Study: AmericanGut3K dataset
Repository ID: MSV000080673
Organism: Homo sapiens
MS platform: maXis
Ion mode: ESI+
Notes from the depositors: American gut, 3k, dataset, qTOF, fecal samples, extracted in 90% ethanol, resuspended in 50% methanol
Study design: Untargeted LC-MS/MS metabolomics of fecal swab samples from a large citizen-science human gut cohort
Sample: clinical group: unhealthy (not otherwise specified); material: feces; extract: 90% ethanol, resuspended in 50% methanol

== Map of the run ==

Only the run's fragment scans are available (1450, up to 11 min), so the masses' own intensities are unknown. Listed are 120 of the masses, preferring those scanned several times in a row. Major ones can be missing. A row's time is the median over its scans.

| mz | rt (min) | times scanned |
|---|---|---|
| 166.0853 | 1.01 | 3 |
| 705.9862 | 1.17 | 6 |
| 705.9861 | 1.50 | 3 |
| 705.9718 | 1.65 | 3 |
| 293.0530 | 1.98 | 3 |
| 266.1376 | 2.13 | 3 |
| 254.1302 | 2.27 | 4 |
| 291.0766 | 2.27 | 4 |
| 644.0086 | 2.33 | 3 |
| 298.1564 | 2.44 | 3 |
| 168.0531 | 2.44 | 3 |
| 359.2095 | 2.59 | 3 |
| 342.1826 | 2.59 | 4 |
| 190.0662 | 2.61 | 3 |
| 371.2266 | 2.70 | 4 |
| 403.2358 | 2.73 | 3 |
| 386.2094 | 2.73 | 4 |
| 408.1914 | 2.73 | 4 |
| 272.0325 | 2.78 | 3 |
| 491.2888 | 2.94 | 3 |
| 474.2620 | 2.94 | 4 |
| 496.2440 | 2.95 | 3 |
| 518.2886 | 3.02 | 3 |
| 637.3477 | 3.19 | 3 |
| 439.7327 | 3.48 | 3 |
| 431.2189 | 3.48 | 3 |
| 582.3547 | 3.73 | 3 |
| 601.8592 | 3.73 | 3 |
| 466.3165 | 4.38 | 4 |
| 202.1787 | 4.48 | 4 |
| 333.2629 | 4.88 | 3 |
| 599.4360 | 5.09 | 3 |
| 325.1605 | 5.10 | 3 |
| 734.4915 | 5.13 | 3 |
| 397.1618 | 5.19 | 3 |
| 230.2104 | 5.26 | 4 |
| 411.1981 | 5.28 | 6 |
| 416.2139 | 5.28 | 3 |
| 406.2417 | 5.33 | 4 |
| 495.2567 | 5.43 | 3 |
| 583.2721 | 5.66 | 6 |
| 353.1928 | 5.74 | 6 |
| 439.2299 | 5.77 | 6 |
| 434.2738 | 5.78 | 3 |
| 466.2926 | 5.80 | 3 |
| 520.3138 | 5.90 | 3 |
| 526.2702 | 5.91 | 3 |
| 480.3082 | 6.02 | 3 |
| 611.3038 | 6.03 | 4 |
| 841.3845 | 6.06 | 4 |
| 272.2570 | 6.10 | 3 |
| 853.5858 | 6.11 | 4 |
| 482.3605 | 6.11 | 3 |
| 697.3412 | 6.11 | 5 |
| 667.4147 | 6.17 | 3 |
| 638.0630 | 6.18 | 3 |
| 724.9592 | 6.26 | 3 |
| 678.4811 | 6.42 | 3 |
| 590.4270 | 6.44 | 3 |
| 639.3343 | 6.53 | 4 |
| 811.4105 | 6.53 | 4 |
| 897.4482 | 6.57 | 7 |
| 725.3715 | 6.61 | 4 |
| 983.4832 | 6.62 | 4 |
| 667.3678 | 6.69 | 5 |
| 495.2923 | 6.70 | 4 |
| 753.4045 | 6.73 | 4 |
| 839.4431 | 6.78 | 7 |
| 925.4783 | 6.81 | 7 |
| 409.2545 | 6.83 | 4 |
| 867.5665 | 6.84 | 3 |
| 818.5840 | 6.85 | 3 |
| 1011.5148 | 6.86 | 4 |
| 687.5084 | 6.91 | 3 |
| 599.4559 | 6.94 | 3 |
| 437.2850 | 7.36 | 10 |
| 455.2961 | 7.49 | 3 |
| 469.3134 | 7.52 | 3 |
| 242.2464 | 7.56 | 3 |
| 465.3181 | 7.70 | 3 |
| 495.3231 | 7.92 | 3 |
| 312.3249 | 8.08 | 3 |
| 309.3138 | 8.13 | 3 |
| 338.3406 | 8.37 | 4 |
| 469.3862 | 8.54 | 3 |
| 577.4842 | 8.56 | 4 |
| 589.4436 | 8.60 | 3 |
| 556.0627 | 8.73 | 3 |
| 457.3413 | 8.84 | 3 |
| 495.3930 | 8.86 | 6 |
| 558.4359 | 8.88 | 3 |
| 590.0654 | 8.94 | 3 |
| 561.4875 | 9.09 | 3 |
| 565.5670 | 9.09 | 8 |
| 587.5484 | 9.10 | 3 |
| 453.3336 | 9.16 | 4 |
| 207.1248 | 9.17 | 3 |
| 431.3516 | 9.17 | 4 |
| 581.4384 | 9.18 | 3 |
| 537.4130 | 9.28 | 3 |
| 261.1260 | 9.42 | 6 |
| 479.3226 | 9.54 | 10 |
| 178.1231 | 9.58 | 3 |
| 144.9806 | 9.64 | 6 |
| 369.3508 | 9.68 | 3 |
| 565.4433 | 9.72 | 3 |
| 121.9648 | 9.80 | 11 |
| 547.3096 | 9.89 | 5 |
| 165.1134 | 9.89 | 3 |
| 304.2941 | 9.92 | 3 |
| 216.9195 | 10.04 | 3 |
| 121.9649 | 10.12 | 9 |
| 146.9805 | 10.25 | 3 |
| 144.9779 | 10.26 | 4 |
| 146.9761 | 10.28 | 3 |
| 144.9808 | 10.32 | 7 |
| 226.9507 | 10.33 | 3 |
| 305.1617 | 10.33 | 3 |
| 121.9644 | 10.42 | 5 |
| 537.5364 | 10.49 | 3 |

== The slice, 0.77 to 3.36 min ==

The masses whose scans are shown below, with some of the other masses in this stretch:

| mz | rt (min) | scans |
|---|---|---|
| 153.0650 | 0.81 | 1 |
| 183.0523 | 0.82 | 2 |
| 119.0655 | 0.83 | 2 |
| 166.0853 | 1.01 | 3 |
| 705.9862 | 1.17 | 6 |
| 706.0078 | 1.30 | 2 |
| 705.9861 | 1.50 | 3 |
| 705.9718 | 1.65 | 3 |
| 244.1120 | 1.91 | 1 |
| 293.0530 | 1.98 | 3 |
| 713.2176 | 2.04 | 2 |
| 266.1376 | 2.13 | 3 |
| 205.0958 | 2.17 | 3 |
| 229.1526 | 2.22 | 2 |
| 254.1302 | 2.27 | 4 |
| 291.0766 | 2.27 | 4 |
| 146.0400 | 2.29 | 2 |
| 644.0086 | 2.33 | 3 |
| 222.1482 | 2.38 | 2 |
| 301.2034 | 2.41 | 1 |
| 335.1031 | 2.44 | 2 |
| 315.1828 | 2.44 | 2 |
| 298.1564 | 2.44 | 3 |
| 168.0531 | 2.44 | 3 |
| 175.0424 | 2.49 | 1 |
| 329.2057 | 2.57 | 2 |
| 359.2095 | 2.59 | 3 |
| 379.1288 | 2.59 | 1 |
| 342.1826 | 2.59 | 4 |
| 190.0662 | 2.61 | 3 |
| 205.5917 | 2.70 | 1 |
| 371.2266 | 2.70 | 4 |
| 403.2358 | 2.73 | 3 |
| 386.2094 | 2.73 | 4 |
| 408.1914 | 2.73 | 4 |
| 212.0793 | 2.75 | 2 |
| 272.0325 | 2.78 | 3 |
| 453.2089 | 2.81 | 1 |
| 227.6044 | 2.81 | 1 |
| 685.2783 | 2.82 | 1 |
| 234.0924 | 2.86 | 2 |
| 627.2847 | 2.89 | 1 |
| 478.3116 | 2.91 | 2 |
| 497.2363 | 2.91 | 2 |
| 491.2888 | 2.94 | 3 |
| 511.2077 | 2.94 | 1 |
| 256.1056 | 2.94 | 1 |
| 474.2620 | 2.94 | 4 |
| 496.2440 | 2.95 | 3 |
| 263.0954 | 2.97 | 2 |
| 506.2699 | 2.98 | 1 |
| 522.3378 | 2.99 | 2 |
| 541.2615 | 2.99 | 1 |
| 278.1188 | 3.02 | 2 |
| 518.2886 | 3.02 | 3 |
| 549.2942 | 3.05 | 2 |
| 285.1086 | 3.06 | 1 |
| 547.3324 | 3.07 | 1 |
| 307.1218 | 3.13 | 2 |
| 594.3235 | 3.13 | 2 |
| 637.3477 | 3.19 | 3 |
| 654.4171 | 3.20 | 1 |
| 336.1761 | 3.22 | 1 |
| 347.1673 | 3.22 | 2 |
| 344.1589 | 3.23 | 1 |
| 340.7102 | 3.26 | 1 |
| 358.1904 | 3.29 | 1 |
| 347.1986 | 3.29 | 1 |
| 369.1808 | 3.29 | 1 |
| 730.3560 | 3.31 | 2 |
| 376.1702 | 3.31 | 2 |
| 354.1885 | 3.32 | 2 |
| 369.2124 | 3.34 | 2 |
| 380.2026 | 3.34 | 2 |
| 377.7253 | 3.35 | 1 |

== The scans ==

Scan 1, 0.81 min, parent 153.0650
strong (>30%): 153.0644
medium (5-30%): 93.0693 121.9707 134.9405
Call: Tentative composition C7H9N2O2+. This scan alone may not settle the call.

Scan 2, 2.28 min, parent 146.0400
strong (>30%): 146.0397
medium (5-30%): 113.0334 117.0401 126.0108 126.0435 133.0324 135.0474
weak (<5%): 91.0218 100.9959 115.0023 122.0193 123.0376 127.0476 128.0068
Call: Unknown.

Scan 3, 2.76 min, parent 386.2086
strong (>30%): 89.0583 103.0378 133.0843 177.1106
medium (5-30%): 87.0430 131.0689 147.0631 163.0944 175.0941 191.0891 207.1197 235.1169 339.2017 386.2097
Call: Probably not a sample metabolite as such: magnesium adduct ion, MgC13H34N2O9+.

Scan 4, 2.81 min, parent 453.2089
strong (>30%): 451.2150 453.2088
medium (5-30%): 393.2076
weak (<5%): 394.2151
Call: Tentative composition C24H31F2O6+. This scan alone may not settle the call.

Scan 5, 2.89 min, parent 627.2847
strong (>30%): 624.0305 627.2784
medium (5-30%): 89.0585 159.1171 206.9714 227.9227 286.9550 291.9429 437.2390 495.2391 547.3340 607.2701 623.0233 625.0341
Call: Mass differences fit C5H8O4 to 495.2391. Low-mass fragments fit 159.1171 C12H15+, 89.0585 C4H9O2+.

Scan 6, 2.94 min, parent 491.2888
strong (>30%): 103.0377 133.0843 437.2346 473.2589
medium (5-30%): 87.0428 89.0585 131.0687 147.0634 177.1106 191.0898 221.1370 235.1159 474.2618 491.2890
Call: Tentative composition C28H44O5P+. This spectrum alone may not be enough to confirm it.

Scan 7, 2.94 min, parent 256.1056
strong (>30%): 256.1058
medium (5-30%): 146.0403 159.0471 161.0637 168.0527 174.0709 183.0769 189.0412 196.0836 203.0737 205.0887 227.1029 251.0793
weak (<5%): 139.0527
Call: Mass differences fit C2H4O2 to 196.0836.

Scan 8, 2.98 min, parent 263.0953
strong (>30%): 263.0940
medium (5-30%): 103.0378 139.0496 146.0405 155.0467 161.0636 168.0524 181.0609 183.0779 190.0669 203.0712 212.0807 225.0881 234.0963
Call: Low-mass fragments fit 103.0378 C4H7O3+.

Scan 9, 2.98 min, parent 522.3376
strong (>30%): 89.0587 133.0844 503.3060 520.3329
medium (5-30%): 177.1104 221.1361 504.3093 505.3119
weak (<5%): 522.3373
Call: Tentative composition C22H50NO12+. What was isolated is the M+2 isotope of that ion.

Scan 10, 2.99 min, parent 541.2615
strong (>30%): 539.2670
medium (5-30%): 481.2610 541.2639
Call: Tentative composition C22H46KO12+. This scan alone may not settle the call. Much of the strong signal is not assigned to this ion.

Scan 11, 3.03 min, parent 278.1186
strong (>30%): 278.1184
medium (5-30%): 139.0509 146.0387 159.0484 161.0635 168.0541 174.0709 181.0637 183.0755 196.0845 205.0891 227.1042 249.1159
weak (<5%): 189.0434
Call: Unknown.

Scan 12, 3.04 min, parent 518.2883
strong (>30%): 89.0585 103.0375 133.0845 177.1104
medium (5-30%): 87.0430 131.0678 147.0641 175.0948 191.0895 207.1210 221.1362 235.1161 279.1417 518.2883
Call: Low-mass fragments fit 89.0585 C4H9O2+, 87.0430 C4H7O2+. Commonly read as 89.0585 (polyethylene glycol unit), though other structures fit.

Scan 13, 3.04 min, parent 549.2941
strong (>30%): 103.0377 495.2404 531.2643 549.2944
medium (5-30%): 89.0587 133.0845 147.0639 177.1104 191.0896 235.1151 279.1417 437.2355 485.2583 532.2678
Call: Low-mass fragments fit 89.0587 C4H9O2+. Commonly read as 89.0587 (polyethylene glycol unit), though other structures fit.

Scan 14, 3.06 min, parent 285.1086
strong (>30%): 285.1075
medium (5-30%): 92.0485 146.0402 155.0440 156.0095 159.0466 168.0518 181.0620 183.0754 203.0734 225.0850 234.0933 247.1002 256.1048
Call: Tentative composition C15H18NaO4+. This scan alone may not settle the call.

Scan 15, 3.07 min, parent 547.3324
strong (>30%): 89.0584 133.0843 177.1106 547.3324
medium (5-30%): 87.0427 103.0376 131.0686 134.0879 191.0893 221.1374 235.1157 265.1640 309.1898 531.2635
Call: Tentative composition C24H51O13+. This scan alone may not settle the call.

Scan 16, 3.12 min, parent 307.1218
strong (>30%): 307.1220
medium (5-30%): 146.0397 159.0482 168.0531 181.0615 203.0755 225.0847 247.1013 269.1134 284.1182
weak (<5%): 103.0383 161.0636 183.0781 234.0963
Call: Mass differences fit C2H4O2 to 247.1013, C6H10O4 to 161.0636. Low-mass fragments fit 103.0383 C4H7O3+.

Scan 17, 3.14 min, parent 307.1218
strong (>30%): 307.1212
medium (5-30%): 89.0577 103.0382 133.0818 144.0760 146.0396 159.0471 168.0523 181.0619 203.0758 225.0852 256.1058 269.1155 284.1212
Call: Low-mass fragments fit 144.0760 C5H10N3O2+, 103.0382 C4H7O3+.

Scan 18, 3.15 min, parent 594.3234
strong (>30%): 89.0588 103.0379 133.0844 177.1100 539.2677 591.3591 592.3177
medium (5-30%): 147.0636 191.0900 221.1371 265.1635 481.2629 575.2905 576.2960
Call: Low-mass fragments fit 103.0379 C4H7O3+, 89.0588 C4H9O2+. Commonly read as 89.0588 (polyethylene glycol unit), though other structures fit.

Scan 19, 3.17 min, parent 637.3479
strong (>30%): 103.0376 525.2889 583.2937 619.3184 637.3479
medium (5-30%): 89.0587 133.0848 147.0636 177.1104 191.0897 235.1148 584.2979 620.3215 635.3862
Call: Low-mass fragments fit 89.0587 C4H9O2+. Commonly read as 89.0587 (polyethylene glycol unit), though other structures fit.

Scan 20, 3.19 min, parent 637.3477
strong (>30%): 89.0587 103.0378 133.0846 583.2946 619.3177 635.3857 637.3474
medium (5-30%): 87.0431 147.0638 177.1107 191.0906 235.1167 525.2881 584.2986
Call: Tentative formulas, best first: C36H49N2O8+ 0.18. Low-mass fragments fit 103.0378 C4H7O3+, 89.0587 C4H9O2+, 87.0431 C4H7O2+. Commonly read as 89.0587 (polyethylene glycol unit), though other structures fit.

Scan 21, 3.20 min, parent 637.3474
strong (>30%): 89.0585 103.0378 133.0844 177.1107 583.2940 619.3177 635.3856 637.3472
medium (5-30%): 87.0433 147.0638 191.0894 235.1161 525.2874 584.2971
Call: Low-mass fragments fit 103.0378 C4H7O3+, 89.0585 C4H9O2+, 87.0433 C4H7O2+. Commonly read as 89.0585 (polyethylene glycol unit), though other structures fit.

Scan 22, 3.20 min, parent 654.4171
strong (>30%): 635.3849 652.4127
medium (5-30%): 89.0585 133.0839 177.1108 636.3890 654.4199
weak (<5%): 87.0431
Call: Likely HO-PEG14-OH, OCCOCCOCCOCCOCCOCCOCCOCCOCCOCCOCCOCCOCCOCCO (C28H58O15, [M+NH4]+). What was isolated is the M+2 isotope of that ion.

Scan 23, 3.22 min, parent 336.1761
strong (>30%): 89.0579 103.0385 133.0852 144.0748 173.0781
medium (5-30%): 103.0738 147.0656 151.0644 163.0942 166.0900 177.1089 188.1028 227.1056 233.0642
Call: Tentative formulas, best first: C13H26N3O7+ 0.09. Low-mass fragments fit 103.0385 C4H7O3+.

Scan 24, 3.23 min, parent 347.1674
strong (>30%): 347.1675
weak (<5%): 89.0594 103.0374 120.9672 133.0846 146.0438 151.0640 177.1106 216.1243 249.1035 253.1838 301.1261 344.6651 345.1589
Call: Tentative composition C16H27O8+. Possibly formed in the source.

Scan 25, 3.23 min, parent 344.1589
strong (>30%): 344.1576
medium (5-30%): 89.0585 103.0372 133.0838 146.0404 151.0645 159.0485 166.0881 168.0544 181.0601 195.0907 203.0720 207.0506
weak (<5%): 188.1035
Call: Low-mass fragments fit 89.0585 C4H9O2+. Commonly read as 89.0585 (polyethylene glycol unit), though other structures fit.

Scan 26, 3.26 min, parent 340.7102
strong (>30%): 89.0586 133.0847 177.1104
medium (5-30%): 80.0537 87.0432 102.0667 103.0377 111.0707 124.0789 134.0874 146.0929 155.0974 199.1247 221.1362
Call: Low-mass fragments fit 103.0377 C4H7O3+, 89.0586 C4H9O2+, 87.0432 C4H7O2+. Commonly read as 89.0586 (polyethylene glycol unit), though other structures fit.

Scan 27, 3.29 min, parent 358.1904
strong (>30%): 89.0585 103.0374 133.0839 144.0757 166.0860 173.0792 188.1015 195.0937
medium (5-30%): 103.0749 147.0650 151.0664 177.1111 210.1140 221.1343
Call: Tentative composition C20H25FN3O2+. Possibly formed in the source.
Peaks:
  103.0749 C5H11O2+
  144.0757 C5H10N3O2+
  151.0664 C8H8FN2+
  166.0860 C9H12NO2+
  210.1140 C14H14N2+•
  221.1343 C14H18FO+

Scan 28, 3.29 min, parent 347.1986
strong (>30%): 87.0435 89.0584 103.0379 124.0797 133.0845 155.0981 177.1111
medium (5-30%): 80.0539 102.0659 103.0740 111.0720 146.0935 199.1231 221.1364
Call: Probably not a sample metabolite as such: magnesium adduct ion, MgC18H31N2OS+.

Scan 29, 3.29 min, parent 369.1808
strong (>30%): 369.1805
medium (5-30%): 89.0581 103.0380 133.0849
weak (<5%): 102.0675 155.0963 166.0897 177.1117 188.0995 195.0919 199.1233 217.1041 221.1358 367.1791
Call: Tentative composition C21H25N2O4+. This scan alone may not settle the call.
Peaks:
  103.0380 C4H7O3+
  195.0919 C13H11N2+
  199.1233 C13H15N2+
  369.1805 C21H25N2O4+ (precursor)

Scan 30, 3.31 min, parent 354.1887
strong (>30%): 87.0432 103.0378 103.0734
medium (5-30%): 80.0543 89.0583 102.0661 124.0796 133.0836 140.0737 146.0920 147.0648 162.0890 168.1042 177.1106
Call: Low-mass fragments fit 103.0378 C4H7O3+, 87.0432 C4H7O2+.

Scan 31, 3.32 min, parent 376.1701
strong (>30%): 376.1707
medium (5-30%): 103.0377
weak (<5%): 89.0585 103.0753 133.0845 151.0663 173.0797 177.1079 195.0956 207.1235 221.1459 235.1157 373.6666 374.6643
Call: Low-mass fragments fit 89.0585 C4H9O2+. Commonly read as 89.0585 (polyethylene glycol unit), though other structures fit.

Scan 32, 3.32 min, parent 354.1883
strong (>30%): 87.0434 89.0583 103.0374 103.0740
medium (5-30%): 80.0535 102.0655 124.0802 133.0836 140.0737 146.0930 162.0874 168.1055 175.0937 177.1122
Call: Low-mass fragments fit 102.0655 C3H8N3O+, 87.0434 C4H7O2+.

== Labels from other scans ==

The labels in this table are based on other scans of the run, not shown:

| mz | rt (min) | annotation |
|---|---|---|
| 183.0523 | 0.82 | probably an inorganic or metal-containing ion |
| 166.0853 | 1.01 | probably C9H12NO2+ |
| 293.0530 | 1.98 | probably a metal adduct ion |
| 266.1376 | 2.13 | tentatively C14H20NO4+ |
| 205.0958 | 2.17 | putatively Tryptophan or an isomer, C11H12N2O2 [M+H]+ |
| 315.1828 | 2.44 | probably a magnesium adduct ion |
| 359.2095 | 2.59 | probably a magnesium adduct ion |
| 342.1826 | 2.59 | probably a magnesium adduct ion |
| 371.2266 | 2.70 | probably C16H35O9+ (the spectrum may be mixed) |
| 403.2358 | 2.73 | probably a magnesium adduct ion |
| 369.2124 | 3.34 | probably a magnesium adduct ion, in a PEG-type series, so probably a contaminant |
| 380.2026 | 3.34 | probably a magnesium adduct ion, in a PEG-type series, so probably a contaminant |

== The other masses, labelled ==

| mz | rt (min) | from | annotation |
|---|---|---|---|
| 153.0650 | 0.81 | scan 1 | tentatively C7H9N2O2+ |
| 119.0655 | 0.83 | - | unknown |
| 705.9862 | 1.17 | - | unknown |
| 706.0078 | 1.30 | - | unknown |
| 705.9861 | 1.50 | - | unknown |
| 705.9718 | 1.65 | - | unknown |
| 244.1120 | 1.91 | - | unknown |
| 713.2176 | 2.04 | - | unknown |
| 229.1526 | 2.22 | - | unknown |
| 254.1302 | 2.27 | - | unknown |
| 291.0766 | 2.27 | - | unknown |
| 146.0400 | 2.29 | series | probably an ethoxylated polymer, in a series with steps of C2H4O |
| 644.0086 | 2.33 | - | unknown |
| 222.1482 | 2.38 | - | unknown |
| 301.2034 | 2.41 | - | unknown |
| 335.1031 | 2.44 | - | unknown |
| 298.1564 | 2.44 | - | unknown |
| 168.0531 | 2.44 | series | probably an ethoxylated polymer, in a series with steps of C2H4O |
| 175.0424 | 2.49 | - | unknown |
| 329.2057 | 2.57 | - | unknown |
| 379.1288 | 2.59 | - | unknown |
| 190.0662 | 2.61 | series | probably an ethoxylated polymer, in a series with steps of C2H4O |
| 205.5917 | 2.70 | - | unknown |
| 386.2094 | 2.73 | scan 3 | probably a magnesium adduct ion |
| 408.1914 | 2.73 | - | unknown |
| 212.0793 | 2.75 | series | probably an ethoxylated polymer, in a series with steps of C2H4O |
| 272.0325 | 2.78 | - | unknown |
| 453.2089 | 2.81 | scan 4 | tentatively C24H31F2O6+, in a PEG-type series, so probably a contaminant |
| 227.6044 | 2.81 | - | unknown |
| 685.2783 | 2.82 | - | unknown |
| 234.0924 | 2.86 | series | probably an ethoxylated polymer, in a series with steps of C2H4O |
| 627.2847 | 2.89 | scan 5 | unknown |
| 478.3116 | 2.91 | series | probably an ethoxylated polymer, in a series with steps of C2H4O |
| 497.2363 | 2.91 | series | probably an ethoxylated polymer, in a series with steps of C2H4O |
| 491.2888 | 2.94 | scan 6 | tentatively C28H44O5P+ |
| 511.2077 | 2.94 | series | probably an ethoxylated polymer, in a series with steps of C2H4O |
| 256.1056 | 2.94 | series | probably an ethoxylated polymer, in a series with steps of C2H4O |
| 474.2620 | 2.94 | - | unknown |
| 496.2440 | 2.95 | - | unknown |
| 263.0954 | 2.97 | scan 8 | unknown |
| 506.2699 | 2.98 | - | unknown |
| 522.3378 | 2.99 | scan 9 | perhaps an isotope peak of C22H50NO12+, in a PEG-type series, so probably a contaminant |
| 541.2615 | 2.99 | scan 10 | tentatively C22H46KO12+ (the spectrum may be mixed), in a PEG-type series, so probably a contaminant |
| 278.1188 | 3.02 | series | probably an ethoxylated polymer, in a series with steps of C2H4O |
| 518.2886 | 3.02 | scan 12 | unknown |
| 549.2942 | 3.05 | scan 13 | unknown |
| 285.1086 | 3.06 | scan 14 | tentatively C15H18NaO4+ |
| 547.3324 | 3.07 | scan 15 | tentatively C24H51O13+ |
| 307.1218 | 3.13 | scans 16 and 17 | unknown |
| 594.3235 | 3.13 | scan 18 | unknown |
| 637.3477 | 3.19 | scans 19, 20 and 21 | unknown |
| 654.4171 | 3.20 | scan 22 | perhaps an isotope peak of C28H62NO15+ |
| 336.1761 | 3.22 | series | probably an ethoxylated polymer, in a series with steps of C2H4O |
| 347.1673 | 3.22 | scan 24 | tentatively C16H27O8+ |
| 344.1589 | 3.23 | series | probably an ethoxylated polymer, in a series with steps of C2H4O |
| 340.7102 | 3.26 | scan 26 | unknown |
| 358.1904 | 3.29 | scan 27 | tentatively C20H25FN3O2+ |
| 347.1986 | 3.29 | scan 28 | probably a magnesium adduct ion, in a PEG-type series, so probably a contaminant |
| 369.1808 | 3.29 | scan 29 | tentatively C21H25N2O4+ |
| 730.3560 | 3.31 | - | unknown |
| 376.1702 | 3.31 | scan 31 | unknown |
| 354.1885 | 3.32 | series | probably an ethoxylated polymer, in a series with steps of C2H4O |
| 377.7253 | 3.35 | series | probably an ethoxylated polymer, in a series with steps of C2H4O |